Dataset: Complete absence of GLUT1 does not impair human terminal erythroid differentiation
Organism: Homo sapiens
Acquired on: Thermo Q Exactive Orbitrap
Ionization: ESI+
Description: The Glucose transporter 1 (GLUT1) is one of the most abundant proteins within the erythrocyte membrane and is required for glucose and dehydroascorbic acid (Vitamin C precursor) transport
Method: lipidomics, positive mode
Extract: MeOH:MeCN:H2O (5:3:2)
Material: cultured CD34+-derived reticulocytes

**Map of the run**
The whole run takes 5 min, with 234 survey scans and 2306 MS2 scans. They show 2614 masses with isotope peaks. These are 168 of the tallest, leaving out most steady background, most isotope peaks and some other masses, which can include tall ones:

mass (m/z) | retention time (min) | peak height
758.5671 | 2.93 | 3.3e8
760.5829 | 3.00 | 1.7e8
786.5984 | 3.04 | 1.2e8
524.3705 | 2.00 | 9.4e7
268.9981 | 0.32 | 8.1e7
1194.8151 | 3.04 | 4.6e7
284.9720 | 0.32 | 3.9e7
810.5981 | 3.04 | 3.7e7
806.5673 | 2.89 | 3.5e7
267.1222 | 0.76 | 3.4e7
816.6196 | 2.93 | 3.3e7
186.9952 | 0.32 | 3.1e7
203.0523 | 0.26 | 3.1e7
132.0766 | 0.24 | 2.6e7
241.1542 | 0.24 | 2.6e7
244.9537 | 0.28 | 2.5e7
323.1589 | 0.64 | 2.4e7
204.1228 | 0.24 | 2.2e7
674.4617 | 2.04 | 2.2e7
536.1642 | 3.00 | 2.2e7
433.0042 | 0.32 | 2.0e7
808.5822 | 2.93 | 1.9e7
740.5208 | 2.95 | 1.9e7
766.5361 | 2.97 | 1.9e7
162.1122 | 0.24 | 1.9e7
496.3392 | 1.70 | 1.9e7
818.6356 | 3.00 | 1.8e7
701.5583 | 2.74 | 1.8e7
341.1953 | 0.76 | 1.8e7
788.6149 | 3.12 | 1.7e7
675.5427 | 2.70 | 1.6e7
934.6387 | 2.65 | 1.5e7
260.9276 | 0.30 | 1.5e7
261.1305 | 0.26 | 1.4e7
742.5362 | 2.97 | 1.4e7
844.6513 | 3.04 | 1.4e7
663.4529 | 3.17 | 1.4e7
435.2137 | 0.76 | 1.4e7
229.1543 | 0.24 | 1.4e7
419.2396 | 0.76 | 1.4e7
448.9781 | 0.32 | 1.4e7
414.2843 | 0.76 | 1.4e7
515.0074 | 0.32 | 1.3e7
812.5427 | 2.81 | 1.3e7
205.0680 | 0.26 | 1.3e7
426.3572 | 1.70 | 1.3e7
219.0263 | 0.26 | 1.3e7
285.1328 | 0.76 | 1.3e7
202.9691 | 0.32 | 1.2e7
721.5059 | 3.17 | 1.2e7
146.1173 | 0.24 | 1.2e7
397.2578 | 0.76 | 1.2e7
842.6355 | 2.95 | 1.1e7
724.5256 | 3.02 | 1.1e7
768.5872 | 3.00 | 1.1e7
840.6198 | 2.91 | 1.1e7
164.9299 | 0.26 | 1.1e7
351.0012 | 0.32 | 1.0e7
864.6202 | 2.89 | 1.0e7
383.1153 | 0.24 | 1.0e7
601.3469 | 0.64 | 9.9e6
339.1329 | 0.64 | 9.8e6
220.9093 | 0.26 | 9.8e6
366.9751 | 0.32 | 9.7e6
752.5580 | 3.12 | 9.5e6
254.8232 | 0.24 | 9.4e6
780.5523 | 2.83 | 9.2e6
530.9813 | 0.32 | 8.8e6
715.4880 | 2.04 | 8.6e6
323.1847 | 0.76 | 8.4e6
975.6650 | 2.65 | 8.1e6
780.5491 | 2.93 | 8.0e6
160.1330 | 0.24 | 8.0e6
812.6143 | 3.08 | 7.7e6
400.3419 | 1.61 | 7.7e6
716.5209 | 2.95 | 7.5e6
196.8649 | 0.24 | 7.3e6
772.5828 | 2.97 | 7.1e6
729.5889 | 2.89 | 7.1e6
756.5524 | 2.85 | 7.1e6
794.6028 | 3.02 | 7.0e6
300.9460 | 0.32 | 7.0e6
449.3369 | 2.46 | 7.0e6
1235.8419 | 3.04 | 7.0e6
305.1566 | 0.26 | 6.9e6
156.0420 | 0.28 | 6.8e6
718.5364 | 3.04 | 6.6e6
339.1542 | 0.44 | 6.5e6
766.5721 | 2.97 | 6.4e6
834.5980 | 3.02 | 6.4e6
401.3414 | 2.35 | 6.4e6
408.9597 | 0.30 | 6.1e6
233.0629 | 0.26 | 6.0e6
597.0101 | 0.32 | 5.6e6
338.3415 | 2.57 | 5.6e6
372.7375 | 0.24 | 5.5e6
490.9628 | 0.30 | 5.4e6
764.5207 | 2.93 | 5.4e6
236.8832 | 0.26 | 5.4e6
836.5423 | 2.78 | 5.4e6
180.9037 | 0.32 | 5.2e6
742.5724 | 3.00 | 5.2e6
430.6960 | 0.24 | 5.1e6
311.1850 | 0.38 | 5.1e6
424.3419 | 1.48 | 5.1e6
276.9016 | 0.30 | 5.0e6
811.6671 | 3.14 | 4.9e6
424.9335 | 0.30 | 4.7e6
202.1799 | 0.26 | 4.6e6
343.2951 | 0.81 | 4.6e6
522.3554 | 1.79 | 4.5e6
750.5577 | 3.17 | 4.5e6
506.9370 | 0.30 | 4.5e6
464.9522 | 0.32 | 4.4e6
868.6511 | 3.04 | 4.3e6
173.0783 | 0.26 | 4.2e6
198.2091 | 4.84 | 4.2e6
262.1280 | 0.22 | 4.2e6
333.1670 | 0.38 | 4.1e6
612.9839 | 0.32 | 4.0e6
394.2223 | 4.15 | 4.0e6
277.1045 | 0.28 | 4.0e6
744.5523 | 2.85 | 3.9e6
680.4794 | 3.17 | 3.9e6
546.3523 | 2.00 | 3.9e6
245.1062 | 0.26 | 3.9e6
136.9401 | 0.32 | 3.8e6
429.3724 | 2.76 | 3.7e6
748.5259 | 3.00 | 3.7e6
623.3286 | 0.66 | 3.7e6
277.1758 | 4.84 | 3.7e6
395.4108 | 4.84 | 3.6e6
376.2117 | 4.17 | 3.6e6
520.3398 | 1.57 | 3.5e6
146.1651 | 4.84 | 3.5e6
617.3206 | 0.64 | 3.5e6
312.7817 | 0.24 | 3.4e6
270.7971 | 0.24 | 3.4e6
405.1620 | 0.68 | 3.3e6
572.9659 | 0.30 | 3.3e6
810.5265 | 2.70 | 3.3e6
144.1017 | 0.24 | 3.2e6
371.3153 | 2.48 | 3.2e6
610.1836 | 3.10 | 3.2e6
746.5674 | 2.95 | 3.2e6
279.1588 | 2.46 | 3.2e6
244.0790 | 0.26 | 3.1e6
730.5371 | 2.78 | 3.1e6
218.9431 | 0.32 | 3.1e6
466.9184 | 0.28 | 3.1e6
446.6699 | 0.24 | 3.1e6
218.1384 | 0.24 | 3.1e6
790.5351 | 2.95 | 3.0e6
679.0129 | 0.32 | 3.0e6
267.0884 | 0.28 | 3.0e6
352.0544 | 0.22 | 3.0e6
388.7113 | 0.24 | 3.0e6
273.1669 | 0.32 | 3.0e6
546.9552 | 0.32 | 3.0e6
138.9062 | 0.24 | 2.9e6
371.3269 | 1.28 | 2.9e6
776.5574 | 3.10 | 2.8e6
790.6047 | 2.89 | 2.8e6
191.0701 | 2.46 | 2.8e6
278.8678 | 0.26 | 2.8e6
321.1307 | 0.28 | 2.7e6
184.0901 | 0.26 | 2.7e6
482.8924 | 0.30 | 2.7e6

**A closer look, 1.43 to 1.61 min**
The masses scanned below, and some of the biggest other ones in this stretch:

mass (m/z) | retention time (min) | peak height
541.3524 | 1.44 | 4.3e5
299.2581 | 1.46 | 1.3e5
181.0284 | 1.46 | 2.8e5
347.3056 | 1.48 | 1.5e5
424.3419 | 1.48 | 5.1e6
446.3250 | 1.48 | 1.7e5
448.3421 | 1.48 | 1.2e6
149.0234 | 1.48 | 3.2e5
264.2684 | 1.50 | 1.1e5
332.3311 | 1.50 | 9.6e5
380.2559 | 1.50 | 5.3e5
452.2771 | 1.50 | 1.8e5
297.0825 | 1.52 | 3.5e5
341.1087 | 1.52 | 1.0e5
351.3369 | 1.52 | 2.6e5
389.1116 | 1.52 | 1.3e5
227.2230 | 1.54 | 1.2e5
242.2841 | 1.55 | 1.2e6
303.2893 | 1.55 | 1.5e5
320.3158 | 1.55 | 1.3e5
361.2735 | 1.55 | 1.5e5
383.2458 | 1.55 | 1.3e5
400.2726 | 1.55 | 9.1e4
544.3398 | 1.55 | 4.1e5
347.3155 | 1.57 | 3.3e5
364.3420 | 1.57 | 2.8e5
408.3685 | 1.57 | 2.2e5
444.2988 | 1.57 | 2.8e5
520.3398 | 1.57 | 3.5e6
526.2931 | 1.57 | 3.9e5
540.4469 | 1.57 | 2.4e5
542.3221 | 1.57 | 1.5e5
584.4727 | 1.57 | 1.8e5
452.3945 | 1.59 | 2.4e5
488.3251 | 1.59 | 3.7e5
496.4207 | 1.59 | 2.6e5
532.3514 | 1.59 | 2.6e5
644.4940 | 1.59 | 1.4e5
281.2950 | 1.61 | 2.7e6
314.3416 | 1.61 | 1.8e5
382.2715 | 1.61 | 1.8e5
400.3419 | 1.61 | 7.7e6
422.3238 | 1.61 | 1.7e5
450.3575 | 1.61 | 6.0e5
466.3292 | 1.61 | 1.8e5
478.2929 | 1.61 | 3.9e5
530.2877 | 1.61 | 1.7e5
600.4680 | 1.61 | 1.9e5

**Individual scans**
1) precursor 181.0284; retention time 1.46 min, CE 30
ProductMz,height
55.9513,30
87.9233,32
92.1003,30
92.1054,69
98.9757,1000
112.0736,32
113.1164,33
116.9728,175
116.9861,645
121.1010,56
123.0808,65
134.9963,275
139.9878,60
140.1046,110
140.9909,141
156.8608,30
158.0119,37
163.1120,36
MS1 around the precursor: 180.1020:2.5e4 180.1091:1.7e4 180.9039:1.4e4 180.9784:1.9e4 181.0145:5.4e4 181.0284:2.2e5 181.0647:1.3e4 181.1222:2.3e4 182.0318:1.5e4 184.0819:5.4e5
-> Likely inorganic or metal-containing ion. (p = 0.80)

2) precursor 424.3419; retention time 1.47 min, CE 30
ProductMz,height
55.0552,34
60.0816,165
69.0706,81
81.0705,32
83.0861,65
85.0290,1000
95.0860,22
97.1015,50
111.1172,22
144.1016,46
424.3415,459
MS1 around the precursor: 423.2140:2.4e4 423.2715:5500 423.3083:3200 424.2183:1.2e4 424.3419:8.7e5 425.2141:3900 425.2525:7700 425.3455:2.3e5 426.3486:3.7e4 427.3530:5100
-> The ion is C25H46NO4+. (p = 1.00). Likely class: Fatty Acyls.
Assigned peaks: 424.3415 = C25H46NO4+ precursor; 144.1016 = C7H14NO2+; 97.1015 = C7H13+; 85.0290 = C4H5O2+; 83.0861 = C6H11+; 69.0706 = C5H9+; 60.0816 = C3H10N+

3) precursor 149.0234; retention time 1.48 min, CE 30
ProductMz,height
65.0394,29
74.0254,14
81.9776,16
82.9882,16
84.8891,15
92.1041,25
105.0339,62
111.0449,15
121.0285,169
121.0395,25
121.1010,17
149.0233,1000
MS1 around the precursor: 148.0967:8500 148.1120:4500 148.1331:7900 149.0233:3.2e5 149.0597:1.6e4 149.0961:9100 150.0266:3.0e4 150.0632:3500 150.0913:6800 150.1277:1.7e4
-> The ion is C8H5O3+. (p = 1.00).
Assigned peaks: 149.0233 = C8H5O3+ precursor; 121.0285 = C7H5O2+ loss of CO; 105.0339 = C7H5O+ loss of CO2; 65.0394 = C5H5+ loss of C3O3

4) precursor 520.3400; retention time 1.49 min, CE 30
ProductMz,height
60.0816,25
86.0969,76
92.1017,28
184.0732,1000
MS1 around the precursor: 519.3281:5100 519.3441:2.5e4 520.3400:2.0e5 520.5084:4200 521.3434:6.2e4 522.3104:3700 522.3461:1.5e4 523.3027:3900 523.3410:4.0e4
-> Probably LPC 18:2, C26H50NO7P, as [M+H]+. (p = 0.83).
Assigned peaks: 184.0732 = C5H15NO4P+; 86.0969 = C5H12N+

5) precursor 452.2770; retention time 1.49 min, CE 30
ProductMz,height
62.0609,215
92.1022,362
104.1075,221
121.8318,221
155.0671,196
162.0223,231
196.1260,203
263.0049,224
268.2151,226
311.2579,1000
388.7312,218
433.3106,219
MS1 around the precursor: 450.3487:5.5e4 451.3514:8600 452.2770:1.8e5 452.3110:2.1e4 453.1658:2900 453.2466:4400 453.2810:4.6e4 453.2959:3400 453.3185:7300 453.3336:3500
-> Level 3: LPE 16:1 | C21H42NO7P | [M+H]+.
Assigned peaks: 311.2579 = C19H35O3+; 62.0609 = C2H8NO+

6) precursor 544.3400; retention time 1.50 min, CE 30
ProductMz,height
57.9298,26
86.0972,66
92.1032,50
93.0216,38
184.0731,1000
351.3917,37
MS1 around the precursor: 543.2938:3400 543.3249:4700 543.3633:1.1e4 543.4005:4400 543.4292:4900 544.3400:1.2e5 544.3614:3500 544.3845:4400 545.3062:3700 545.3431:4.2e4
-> Probably LPC 20:4, C28H50NO7P, as [M+H]+. (p = 0.74).
Assigned peaks: 184.0731 = C5H15NO4P+; 86.0972 = C5H12N+

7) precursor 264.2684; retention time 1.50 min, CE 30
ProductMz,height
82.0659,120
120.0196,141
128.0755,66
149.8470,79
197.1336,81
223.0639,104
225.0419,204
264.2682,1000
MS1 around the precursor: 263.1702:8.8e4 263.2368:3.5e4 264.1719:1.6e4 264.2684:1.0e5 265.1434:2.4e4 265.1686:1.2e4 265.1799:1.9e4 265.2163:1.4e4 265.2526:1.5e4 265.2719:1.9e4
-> Best ion formula, uncertain: C18H34N+. A better scan would help confirm this.

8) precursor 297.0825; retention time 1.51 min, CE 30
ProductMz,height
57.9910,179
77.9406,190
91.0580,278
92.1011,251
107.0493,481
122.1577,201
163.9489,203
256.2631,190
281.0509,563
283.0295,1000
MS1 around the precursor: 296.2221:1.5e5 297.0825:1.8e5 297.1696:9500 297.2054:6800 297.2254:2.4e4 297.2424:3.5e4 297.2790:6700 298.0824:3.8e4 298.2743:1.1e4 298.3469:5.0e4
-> Likely metal adduct ion. A better scan would help confirm this. (p = 0.75)

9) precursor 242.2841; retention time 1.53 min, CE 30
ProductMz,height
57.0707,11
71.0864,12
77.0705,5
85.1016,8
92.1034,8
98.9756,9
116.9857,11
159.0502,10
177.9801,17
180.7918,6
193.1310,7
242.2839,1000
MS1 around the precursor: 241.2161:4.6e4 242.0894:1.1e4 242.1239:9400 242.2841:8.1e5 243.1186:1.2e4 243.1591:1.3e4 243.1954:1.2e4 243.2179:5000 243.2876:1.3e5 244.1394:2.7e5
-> The ion is C16H36N+.

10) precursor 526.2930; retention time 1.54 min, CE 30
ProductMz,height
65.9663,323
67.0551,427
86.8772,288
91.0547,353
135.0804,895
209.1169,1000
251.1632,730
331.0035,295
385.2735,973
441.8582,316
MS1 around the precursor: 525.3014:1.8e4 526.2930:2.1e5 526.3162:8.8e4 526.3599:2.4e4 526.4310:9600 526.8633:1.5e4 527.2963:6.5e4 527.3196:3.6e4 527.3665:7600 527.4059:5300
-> Level 3: LPE 22:6 | C27H44NO7P | [M+H]+.
Assigned peaks: 209.1169 = C12H17O3+; 135.0804 = C9H11O+; 91.0547 = C7H7+; 67.0551 = C5H7+

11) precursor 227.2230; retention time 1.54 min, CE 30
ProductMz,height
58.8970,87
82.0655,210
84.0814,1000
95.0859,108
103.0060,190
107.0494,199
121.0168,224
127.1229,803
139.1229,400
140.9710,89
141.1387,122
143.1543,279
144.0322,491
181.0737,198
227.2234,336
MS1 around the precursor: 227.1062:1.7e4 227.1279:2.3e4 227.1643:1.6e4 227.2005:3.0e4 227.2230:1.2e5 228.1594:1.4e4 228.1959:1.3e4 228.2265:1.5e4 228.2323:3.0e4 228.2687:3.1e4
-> Best ion formula, uncertain: C12H27N4+. (p = 0.63) The spectrum may be mixed.
Possible structures for C12H26N4 [M+H]+ (probability): 0.04 1,5,9,13-tetrazacyclohexadec-13-ene, C1=NCCCNCCCNCCCNCC1; 0.04 1,4,8,11-tetrazabicyclo[6.6.2]hexadecane, C1CNCCN2CCCNCCN(C1)CC2; 0.04 1,5,8,12-tetrazabicyclo[10.2.2]hexadecane, C1CNCCNCCCN2CCN(C1)CC2; 0.88 something else
Assigned peaks: 227.2234 = C12H27N4+ precursor; 143.1543 = C8H19N2+ loss of C4H8N2; 141.1387 = C8H17N2+ loss of C4H10N2; 139.1229 = C8H15N2+ loss of C4H12N2; 127.1229 = C7H15N2+; 95.0859 = C7H11+; 84.0814 = C5H10N+; 82.0655 = C5H8N+

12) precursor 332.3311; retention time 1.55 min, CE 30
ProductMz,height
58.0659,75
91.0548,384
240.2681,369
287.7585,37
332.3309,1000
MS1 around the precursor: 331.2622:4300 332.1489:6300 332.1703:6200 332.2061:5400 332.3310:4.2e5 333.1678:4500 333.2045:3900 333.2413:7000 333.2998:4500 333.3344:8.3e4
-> [M]+ of C23H42N: Benzyl-dimethyl-tetradecylammonium, CCCCCCCCCCCCCC[N+](C)(C)Cc1ccccc1, or an isomer much like it. (p = 0.96). Likely class: Benzene and substituted derivatives.
Assigned peaks: 332.3309 = C23H42N+ precursor; 91.0548 = C7H7+; 58.0659 = C3H8N+

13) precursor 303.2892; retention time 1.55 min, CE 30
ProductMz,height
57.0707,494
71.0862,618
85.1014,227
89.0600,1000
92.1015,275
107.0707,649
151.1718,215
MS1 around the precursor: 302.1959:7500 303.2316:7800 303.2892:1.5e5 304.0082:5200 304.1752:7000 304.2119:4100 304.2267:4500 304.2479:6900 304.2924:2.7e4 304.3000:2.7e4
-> [M+H]+ of C18H38O3; a weak lead is 2-(2-tetradecoxyethoxy)ethanol, CCCCCCCCCCCCCCOCCOCCO or something close to it. (p = 0.57). Likely class: Organooxygen compounds.
Assigned peaks: 107.0707 = C4H11O3+; 85.1014 = C6H13+; 71.0862 = C5H11+; 57.0707 = C4H9+

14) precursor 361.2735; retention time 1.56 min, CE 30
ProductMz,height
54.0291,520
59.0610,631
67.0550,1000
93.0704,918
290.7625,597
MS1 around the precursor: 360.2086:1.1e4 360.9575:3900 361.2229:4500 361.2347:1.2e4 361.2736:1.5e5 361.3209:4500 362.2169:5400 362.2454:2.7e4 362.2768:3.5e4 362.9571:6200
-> The ion is C23H37O3+. (p = 0.92).
Possible structures (probability): 0.41 Drostanolone propionate, CCC(=O)OC1CCC2C3CCC4CC(=O)C(C)CC4(C)C3CCC12C as [M+H]+; 0.04 Pimilprost, CCCCC(C)CC(O)C=CC1C(O)CC2CC(CCOCC(=O)OC)CC21 as [M+H-2H2O]+; 0.55 something else
Assigned peaks: 93.0704 = C7H9+; 67.0550 = C5H7+

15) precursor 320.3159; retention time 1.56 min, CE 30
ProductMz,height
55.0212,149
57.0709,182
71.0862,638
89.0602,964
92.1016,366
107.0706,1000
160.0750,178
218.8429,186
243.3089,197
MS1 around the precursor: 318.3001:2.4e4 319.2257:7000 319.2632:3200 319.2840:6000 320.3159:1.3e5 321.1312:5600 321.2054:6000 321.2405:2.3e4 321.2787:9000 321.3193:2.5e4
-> Appears at about the same time as scan 13, and together they fit one molecule, C18H38O3, as [M+H]+ there and [M+NH4]+ here. So this ion is probably C18H42NO3+.
Possible structures for C18H38O3 [M+NH4]+ (probability): 0.50 2-(2-tetradecoxyethoxy)ethanol, CCCCCCCCCCCCCCOCCOCCO; 0.50 something else
Assigned peaks: 107.0706 = C4H11O3+; 71.0862 = C5H11+; 57.0709 = C4H9+

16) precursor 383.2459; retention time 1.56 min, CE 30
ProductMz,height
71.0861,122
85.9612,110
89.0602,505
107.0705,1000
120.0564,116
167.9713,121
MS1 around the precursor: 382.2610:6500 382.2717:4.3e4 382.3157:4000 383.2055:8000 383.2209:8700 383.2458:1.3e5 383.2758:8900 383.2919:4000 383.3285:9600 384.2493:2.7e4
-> [M+H]+ of C18H38O6S; a weak lead is 2-(2-tetradecoxyethoxy)ethyl hydrogen sulfate, CCCCCCCCCCCCCCOCCOCCOS(=O)(=O)O or something close to it. (p = 0.62). Likely class: Organic sulfuric acids and derivatives.
Assigned peaks: 120.0564 = C8H8O+•; 107.0705 = C4H11O3+; 89.0602 = C4H9O2+; 71.0861 = C5H11+

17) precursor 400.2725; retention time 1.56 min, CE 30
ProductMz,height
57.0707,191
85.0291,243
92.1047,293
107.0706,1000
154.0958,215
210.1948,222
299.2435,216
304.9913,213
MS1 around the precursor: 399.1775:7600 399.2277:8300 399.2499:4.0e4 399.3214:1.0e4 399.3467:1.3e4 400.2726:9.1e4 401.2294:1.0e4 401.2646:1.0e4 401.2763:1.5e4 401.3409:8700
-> Appears at about the same time as scan 16, and the two masses fit one molecule, C18H38O6S, as [M+H]+ there and [M+NH4]+ here. That would make the ion C18H42NO6S+.
Assigned peaks: 107.0706 = C4H11O3+; 85.0291 = C4H5O2+; 57.0707 = C4H9+

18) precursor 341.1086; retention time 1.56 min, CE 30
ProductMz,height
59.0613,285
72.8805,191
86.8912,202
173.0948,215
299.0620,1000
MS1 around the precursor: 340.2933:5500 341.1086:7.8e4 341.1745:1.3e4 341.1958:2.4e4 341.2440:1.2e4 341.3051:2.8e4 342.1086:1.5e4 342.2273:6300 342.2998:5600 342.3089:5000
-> Likely siloxane background ion. A better scan would help confirm this. (p = 0.93) The spectrum may be mixed.

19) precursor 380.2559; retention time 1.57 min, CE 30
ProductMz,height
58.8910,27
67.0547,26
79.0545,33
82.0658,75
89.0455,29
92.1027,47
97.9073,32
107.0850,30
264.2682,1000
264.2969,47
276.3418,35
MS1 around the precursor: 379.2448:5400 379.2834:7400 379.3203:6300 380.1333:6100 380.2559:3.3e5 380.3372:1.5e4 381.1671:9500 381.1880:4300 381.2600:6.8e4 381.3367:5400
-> The ion is C18H39NO5P+. A better scan would help confirm this.

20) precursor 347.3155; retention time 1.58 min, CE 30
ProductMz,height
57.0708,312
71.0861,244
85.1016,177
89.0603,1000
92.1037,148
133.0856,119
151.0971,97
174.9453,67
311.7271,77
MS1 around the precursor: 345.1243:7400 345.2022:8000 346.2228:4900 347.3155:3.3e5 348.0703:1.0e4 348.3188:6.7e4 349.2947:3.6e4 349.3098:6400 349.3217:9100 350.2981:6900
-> The ion is C20H43O4+. (p = 1.00). Likely class: Organooxygen compounds. Possibly formed in the source.
Assigned peaks: 151.0971 = C6H15O4+; 85.1016 = C6H13+; 71.0861 = C5H11+; 57.0708 = C4H9+

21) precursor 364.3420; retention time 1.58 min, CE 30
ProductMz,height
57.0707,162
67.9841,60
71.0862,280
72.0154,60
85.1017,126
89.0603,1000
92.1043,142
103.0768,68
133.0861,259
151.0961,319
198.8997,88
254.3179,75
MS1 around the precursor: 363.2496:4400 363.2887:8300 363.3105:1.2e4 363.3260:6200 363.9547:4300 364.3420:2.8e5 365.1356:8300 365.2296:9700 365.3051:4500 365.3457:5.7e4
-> Ion C20H46NO4+, likely [M+NH4]+ of C20H42O4; structure open. (p = 0.92). Likely class: Organooxygen compounds.
Possible structures for C20H42O4 [M+NH4]+ (probability): 0.53 2-[2-(2-tetradecoxyethoxy)ethoxy]ethanol, CCCCCCCCCCCCCCOCCOCCOCCO; 0.47 something else
Assigned peaks: 151.0961 = C6H15O4+; 85.1017 = C6H13+; 71.0862 = C5H11+; 57.0707 = C4H9+

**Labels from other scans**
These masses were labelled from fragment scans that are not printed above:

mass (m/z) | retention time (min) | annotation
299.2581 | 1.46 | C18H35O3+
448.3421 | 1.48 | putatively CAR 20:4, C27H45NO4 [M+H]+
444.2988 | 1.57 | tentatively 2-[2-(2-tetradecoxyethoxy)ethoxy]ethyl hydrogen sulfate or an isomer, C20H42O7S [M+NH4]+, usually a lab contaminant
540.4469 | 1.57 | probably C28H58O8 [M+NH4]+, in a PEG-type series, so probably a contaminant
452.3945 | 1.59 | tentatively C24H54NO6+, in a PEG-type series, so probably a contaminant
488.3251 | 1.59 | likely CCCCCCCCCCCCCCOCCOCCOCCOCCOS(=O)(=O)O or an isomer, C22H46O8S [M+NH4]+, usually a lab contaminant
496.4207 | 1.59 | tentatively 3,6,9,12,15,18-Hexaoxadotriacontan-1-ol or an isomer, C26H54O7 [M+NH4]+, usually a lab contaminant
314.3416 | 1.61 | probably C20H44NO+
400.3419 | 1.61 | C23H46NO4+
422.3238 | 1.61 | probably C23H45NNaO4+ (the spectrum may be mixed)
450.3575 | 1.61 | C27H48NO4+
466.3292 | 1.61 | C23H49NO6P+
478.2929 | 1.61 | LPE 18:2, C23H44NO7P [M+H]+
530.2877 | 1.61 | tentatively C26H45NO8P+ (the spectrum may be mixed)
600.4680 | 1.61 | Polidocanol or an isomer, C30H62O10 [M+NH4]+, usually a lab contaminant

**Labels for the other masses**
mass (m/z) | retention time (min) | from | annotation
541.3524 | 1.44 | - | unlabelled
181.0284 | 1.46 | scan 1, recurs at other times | probably an inorganic or metal-containing ion (perhaps background, or a peak's tail)
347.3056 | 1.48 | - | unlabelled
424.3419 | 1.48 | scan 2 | C25H46NO4+
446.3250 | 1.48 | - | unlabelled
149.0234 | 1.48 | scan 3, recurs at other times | C8H5O3+ (perhaps background, or a peak's tail)
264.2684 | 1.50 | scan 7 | tentatively C18H34N+
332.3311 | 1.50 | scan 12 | Benzyl-dimethyl-tetradecylammonium or an isomer, C23H42N [M]+, usually a lab contaminant
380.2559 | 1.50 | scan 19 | probably C18H39NO5P+
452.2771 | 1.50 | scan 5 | LPE 16:1, C21H42NO7P [M+H]+
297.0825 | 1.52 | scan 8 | probably a metal adduct ion
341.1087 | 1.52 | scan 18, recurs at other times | probably a siloxane background ion (perhaps background, or a peak's tail)
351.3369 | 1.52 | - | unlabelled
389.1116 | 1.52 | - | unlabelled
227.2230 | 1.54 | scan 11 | tentatively C12H27N4+ (the spectrum may be mixed)
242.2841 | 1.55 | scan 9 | probably C16H36N+
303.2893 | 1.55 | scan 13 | tentatively 2-(2-tetradecoxyethoxy)ethanol or an isomer, C18H38O3 [M+H]+, usually a lab contaminant
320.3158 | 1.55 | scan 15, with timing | probably [M+NH4]+ of the molecule that gives 303.2893 (tentatively 2-(2-tetradecoxyethoxy)ethanol or an isomer), usually a lab contaminant
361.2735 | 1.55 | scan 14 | C23H37O3+
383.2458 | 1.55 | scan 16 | tentatively 2-(2-tetradecoxyethoxy)ethyl hydrogen sulfate or an isomer, C18H38O6S [M+H]+, usually a lab contaminant
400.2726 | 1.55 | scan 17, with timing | probably [M+NH4]+ of the molecule that gives 383.2458 (C18H38O6S), usually a lab contaminant
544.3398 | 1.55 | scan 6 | likely LPC 20:4, C28H50NO7P [M+H]+
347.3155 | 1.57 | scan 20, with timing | probably [M+H]+ of the molecule that gives 364.3420 (C20H42O4), in a PEG-type series, so probably a contaminant
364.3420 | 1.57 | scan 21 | probably C20H42O4 [M+NH4]+, in a PEG-type series, so probably a contaminant
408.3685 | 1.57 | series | probably a PEG-type polymer or detergent, one of a series 44.026 Da apart in neutral mass
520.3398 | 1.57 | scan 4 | likely LPC 18:2, C26H50NO7P [M+H]+
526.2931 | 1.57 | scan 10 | LPE 22:6, C27H44NO7P [M+H]+
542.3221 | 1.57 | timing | probably [M+Na]+ of the molecule that gives 520.3398 (likely LPC 18:2)
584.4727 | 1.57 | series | probably a PEG-type polymer or detergent, one of a series 44.026 Da apart in neutral mass
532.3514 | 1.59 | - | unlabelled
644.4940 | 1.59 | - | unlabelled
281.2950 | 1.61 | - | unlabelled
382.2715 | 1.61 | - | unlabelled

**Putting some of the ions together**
- At 1.55 min, 2 masses probably come from one molecule, tentatively 2-(2-tetradecoxyethoxy)ethanol or an isomer (C18H38O3), usually a lab contaminant: 303.2893 [M+H]+ and 320.3158 [M+NH4]+.
- At 1.55 min, 2 masses probably come from one molecule, tentatively 2-(2-tetradecoxyethoxy)ethyl hydrogen sulfate or an isomer (C18H38O6S), usually a lab contaminant: 383.2458 [M+H]+ and 400.2726 [M+NH4]+.
- At 1.57 min, 2 masses probably come from one molecule, likely LPC 18:2 (C26H50NO7P): 520.3398 [M+H]+ and 542.3221 [M+Na]+.
- At 1.57 min, 2 masses probably come from one molecule, C20H42O4, in a PEG-type series, so probably a contaminant: 364.3420 [M+NH4]+ and 347.3155 [M+H]+.